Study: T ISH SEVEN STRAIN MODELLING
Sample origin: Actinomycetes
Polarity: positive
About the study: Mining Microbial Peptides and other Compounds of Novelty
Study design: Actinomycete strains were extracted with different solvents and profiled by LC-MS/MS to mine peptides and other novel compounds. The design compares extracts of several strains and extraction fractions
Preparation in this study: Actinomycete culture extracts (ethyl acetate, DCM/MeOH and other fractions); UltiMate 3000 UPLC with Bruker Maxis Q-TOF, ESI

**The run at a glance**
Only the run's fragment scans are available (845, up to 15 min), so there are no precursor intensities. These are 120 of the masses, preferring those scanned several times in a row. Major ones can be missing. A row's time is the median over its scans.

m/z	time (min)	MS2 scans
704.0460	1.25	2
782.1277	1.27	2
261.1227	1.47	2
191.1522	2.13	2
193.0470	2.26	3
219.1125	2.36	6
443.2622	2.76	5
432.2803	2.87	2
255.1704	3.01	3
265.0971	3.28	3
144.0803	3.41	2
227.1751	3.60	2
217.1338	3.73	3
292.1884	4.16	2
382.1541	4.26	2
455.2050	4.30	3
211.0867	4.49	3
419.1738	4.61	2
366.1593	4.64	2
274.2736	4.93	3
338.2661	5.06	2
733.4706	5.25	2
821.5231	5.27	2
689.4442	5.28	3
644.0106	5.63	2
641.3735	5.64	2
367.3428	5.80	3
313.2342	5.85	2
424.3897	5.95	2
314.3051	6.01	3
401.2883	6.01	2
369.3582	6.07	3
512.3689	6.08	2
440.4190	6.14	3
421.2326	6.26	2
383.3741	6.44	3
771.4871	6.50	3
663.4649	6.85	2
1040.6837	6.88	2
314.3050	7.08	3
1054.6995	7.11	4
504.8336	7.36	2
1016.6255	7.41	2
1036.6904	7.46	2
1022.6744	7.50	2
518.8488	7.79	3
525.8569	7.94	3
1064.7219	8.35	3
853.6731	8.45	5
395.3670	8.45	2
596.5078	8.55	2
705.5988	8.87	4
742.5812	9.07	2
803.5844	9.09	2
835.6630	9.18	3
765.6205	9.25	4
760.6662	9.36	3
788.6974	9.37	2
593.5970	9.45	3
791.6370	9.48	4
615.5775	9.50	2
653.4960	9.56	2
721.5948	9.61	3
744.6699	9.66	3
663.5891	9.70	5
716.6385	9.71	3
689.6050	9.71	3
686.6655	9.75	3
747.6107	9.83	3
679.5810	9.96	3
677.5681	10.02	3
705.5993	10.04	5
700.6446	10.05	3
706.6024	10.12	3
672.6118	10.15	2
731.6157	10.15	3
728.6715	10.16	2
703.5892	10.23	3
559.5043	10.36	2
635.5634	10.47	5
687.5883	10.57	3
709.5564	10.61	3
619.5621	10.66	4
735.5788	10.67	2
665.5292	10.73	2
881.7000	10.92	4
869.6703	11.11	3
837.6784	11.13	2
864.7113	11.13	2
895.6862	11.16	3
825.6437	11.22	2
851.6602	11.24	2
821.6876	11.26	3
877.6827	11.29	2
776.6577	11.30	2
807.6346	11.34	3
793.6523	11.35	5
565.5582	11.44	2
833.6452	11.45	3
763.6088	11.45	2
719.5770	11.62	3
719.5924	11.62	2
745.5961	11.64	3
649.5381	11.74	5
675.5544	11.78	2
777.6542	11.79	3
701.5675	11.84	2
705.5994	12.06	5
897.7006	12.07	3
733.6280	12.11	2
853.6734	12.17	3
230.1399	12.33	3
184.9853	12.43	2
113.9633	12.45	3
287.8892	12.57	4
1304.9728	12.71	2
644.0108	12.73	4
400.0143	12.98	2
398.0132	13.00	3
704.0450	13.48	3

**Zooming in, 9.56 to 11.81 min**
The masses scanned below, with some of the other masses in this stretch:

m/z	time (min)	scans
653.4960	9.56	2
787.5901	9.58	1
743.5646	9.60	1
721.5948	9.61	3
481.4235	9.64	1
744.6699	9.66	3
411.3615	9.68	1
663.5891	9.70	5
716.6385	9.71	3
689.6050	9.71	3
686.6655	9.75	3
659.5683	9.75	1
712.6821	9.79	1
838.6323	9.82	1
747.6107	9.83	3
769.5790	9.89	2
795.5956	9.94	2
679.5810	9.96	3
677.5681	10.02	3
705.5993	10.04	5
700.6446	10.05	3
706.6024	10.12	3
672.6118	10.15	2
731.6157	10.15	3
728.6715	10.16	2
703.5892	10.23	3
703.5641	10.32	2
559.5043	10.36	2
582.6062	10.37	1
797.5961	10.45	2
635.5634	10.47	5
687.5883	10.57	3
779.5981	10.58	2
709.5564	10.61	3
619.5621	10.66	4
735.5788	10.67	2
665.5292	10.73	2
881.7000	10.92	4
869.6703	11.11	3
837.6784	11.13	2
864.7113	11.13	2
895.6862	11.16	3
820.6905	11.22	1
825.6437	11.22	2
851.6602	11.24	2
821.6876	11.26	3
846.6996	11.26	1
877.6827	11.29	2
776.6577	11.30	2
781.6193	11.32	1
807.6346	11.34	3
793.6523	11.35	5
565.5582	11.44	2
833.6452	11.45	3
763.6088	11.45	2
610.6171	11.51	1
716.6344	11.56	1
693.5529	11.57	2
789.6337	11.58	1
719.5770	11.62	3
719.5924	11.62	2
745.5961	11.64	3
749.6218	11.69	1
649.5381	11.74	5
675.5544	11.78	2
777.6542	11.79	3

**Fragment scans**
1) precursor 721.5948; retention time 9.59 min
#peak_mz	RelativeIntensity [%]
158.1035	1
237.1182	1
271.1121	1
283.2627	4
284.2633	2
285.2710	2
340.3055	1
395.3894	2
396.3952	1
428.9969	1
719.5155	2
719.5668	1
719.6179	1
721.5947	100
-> Ion formula probably C44H81O7+. This scan alone may not settle the call.

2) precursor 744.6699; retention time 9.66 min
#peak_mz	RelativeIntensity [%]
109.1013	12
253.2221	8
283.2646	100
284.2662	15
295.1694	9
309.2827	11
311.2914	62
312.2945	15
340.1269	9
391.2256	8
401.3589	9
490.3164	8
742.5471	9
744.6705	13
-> Ion formula probably C44H90NO7+.

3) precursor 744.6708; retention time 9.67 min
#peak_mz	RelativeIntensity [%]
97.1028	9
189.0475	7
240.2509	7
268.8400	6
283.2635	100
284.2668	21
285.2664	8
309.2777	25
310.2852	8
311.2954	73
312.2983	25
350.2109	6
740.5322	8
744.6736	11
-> Ion formula probably C44H90NO7+. (p = 0.70).
Peaks:
  744.6736 C44H90NO7+ precursor
  311.2954 C20H39O2+
  309.2777 C20H37O2+
  283.2635 C18H35O2+
Chance of each structure for C44H86O7 [M+NH4]+:
  0.39 CCCCCCCCCCCCCCCCCC(=O)OCCOCCOCCOCCOC(=O)CCCCCCCCCCCCCCCCC
  0.10 CC(C)CCCCCCCCCCCCCCC(=O)OCCOCCOCCOCCOC(=O)CCCCCCCCCCCCCCC(C)C
  0.03 CCCCCCCCC=CCCCCCCCCOCCOCCOCCOCCOCCOC(=O)CCCCCCCCCCCCCCC (in silico)
  0.48 not listed

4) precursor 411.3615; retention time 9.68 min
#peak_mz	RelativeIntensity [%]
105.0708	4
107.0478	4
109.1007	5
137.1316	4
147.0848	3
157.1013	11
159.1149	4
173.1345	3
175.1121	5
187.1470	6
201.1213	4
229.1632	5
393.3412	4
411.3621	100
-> Ion formula probably C29H47O+.

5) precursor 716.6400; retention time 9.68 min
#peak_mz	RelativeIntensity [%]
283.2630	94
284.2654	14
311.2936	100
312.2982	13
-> Likely CCCCCCCCCCCCCCCCCC(=O)OCCOCCOCCOCCOC(=O)CCCCCCCCCCCCCCC or a close isomer (C42H82O7, [M+NH4]+). (p = 0.79).
Peaks:
  311.2936 C20H39O2+
  283.2630 C18H35O2+

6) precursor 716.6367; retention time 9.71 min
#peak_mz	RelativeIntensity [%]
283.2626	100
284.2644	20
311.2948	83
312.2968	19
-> Likely CCCCCCCCCCCCCCCCCC(=O)OCCOCCOCCOCCOC(=O)CCCCCCCCCCCCCCC or a close isomer (C42H82O7, [M+NH4]+). (p = 0.79).
Peaks:
  311.2948 C20H39O2+
  283.2626 C18H35O2+

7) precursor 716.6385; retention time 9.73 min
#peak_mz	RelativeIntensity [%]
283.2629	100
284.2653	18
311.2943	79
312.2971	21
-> Likely CCCCCCCCCCCCCCCCCC(=O)OCCOCCOCCOCCOC(=O)CCCCCCCCCCCCCCC or a close isomer (C42H82O7, [M+NH4]+). (p = 0.79).
Peaks:
  311.2943 C20H39O2+
  283.2629 C18H35O2+

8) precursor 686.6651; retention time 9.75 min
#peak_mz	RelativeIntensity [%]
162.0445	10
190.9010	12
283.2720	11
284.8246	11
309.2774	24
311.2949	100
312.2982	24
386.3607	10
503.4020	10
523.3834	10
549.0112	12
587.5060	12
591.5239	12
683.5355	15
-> Tentative formulas, best first: C42H88NO5+ 0.24.

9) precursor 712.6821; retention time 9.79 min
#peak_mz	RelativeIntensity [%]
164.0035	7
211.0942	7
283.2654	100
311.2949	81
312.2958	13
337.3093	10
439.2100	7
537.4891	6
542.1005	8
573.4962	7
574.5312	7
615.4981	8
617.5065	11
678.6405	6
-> Ion formula probably C44H90NO5+.

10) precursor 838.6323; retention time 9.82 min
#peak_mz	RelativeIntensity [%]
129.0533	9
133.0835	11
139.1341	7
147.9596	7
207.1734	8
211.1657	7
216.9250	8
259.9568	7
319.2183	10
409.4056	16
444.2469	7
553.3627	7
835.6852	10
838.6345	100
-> Ion formula probably C46H89NNaO10+. This ion alone may not settle the call.

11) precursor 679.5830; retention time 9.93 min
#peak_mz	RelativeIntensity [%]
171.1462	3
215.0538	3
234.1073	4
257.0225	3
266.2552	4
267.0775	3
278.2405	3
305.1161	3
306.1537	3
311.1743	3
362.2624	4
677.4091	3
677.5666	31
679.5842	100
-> Ion formula probably C42H79O6+. This scan alone may not settle the call.

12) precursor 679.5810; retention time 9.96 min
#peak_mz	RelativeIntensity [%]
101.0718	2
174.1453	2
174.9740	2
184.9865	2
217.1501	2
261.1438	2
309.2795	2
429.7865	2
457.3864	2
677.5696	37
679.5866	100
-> Ion formula probably C42H79O6+. This scan alone may not settle the call.

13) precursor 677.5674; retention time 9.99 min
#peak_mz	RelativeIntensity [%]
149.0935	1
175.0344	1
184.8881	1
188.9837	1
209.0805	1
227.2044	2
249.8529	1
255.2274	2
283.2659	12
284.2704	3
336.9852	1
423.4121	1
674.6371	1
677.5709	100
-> Ion formula probably C42H77O6+. This scan alone may not settle the call.

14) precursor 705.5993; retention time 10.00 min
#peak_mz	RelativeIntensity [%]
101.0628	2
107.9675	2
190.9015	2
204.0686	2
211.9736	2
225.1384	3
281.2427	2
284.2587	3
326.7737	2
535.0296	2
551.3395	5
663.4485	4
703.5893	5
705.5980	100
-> Ion formula probably C42H82NaO6+. This ion alone may not settle the call.

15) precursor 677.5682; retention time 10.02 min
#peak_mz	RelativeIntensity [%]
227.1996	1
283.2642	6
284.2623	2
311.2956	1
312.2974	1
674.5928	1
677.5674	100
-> Ion formula probably C42H77O6+. This scan alone may not settle the call.

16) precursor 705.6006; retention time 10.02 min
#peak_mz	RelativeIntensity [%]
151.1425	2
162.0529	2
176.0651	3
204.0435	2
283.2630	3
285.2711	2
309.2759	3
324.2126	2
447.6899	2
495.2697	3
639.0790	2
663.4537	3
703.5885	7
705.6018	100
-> Ion formula probably C42H82NaO6+. This ion alone may not settle the call.

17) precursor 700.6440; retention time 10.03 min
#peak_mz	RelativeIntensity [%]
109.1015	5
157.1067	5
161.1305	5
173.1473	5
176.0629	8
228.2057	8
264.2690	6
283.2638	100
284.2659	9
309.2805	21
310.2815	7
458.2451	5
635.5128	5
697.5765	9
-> Ion formula probably C42H86NO6+. (p = 0.81).
Peaks:
  283.2638 C18H35O2+
  264.2690 C18H34N+
  161.1305 C12H17+
  109.1015 C8H13+

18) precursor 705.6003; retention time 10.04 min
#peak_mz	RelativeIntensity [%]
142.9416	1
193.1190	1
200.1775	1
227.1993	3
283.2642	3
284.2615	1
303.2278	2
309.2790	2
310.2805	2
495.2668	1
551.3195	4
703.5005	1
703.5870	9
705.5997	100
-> Ion formula probably C42H82NaO6+. This ion alone may not settle the call.

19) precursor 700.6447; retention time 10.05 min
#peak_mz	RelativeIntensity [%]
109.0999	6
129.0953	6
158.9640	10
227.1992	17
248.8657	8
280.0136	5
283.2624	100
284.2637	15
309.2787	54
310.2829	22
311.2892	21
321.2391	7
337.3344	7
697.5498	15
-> Ion formula probably C42H86NO6+. (p = 0.82).
Peaks:
  321.2391 C20H33O3+
  309.2787 C20H37O2+
  283.2624 C18H35O2+
  227.1992 C14H27O2+
  109.0999 C8H13+

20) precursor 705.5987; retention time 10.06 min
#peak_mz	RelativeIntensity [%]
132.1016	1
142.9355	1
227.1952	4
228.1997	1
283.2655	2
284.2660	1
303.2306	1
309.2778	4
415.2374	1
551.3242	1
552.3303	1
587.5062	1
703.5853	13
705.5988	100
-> Ion formula probably C42H82NaO6+. This ion alone may not settle the call.

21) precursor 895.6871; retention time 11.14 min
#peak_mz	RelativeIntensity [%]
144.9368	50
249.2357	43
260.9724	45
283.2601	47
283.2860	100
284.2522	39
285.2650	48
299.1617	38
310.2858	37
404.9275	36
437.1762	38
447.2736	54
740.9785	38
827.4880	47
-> Ion formula probably C50H96NaO11+. This ion alone may not settle the call.

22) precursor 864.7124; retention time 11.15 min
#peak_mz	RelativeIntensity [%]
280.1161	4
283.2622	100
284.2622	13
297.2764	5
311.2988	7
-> Ion formula probably C55H94NO6+.
Peaks:
  297.2764 C19H37O2+
  283.2622 C18H35O2+
  280.1161 C14H18NO5+

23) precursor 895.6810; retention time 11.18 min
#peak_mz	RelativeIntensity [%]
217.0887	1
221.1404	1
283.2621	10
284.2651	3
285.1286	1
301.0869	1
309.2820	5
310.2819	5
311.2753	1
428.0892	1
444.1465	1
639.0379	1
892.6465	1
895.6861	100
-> Ion formula probably C50H96NaO11+. This ion alone may not settle the call.

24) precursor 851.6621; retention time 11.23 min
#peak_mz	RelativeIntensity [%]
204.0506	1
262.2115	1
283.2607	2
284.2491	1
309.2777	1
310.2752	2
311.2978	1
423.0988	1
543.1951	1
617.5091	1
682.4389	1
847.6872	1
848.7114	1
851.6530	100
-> Ion formula probably C48H92NaO10+. This ion alone may not settle the call.

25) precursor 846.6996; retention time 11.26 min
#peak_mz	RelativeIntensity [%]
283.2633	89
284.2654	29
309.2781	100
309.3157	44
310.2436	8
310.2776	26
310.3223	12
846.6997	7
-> Likely formula C48H92O10 ([M+NH4]+, ion C48H96NO10+). (p = 0.86).
Peaks:
  846.6997 C48H96NO10+ precursor
  309.3157 C21H41O+
  309.2781 C20H37O2+
  283.2633 C18H35O2+
Chance of each structure for C48H92O10 [M+NH4]+:
  0.22 CCCCCCCCC=CCCCCCCCC(=O)OCCOCCOCCOCCOCCOCCOCCOC(=O)CCCCCCCCCCCCCCC (in silico)
  0.78 not listed

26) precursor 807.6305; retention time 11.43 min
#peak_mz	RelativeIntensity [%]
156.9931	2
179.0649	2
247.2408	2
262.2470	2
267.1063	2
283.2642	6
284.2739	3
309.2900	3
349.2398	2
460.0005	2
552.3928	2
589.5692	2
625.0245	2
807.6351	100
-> Ion formula probably C46H88NaO9+. This ion alone may not settle the call.

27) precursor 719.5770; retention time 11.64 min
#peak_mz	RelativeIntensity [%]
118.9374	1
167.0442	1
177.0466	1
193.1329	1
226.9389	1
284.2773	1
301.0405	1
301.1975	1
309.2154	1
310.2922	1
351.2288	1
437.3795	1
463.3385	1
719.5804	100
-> Ion formula probably C44H79O7+. This scan alone may not settle the call.

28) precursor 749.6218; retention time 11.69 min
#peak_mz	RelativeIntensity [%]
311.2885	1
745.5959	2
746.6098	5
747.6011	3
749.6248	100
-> Ion formula probably C44H86NaO7+. This ion alone may not settle the call.

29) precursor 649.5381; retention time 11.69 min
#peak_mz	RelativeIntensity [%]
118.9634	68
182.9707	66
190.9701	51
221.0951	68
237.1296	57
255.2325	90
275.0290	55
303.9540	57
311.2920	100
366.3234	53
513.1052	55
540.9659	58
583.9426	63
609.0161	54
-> Ion formula probably C38H74NaO6+. This ion alone may not settle the call.

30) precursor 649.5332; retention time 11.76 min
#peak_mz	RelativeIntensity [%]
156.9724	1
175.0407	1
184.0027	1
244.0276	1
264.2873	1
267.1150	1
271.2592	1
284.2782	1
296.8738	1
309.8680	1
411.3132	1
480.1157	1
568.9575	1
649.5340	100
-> Ion formula probably C38H74NaO6+. This ion alone may not settle the call.

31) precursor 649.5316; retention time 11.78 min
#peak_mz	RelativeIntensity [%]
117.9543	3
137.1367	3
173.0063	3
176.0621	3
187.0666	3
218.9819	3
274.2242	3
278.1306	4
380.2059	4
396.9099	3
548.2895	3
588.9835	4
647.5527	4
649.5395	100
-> Ion formula probably C38H74NaO6+. This ion alone may not settle the call.

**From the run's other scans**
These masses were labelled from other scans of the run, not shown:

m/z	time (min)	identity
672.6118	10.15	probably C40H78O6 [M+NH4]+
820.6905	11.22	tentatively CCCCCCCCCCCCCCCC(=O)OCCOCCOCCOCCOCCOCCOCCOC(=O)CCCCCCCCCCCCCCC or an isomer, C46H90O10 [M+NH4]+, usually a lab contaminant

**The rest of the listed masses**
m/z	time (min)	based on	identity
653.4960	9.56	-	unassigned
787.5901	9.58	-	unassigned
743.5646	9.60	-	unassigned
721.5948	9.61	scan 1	tentatively C44H81O7+
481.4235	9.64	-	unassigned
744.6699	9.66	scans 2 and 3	tentatively C44H90NO7+
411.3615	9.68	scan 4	tentatively C29H47O+
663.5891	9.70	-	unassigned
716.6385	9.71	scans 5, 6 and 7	likely CCCCCCCCCCCCCCCCCC(=O)OCCOCCOCCOCCOC(=O)CCCCCCCCCCCCCCC or an isomer, C42H82O7 [M+NH4]+, usually a lab contaminant
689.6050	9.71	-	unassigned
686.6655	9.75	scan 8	unassigned
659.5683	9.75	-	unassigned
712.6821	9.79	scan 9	tentatively C44H90NO5+
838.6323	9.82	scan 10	tentatively C46H89NNaO10+
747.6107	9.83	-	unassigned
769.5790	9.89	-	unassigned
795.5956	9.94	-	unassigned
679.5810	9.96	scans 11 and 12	tentatively C42H79O6+
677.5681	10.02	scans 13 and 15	tentatively C42H77O6+
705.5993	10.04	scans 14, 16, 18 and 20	tentatively C42H82NaO6+
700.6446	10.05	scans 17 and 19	tentatively C42H86NO6+
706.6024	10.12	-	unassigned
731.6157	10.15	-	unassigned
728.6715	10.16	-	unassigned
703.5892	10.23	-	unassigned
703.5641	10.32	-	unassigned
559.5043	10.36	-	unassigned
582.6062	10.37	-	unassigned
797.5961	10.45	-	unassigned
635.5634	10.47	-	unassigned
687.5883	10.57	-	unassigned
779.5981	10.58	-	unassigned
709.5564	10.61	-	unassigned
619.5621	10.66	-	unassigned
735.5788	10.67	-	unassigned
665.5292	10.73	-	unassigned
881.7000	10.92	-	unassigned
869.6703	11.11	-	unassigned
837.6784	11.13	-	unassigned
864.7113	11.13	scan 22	tentatively C55H94NO6+
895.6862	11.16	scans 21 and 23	tentatively C50H96NaO11+
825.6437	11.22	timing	probably [M+Na]+ of the molecule that gives 820.6905 (C46H90O10), usually a lab contaminant
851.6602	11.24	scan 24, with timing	probably [M+Na]+ of the molecule that gives 846.6996 (C48H92O10)
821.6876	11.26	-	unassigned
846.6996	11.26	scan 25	probably C48H92O10 [M+NH4]+
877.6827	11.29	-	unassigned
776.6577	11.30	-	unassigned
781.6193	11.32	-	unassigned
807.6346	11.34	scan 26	tentatively C46H88NaO9+
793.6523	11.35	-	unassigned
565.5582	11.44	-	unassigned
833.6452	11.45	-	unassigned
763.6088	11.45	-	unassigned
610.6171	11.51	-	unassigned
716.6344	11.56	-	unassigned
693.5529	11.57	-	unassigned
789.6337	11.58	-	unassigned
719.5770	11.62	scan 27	tentatively C44H79O7+
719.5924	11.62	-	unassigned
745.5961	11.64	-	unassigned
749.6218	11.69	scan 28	tentatively C44H86NaO7+
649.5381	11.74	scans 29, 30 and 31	tentatively C38H74NaO6+
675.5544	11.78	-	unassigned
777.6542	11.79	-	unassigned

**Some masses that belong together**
- At 11.22 min, 2 masses probably come from one molecule, tentatively CCCCCCCCCCCCCCCC(=O)OCCOCCOCCOCCOCCOCCOCCOC(=O)CCCCCCCCCCCCCCC or an isomer (C46H90O10), usually a lab contaminant: 820.6905 [M+NH4]+ and 825.6437 [M+Na]+.
- At 11.26 min, 2 masses probably come from one molecule, C48H92O10: 846.6996 [M+NH4]+ and 851.6602 [M+Na]+.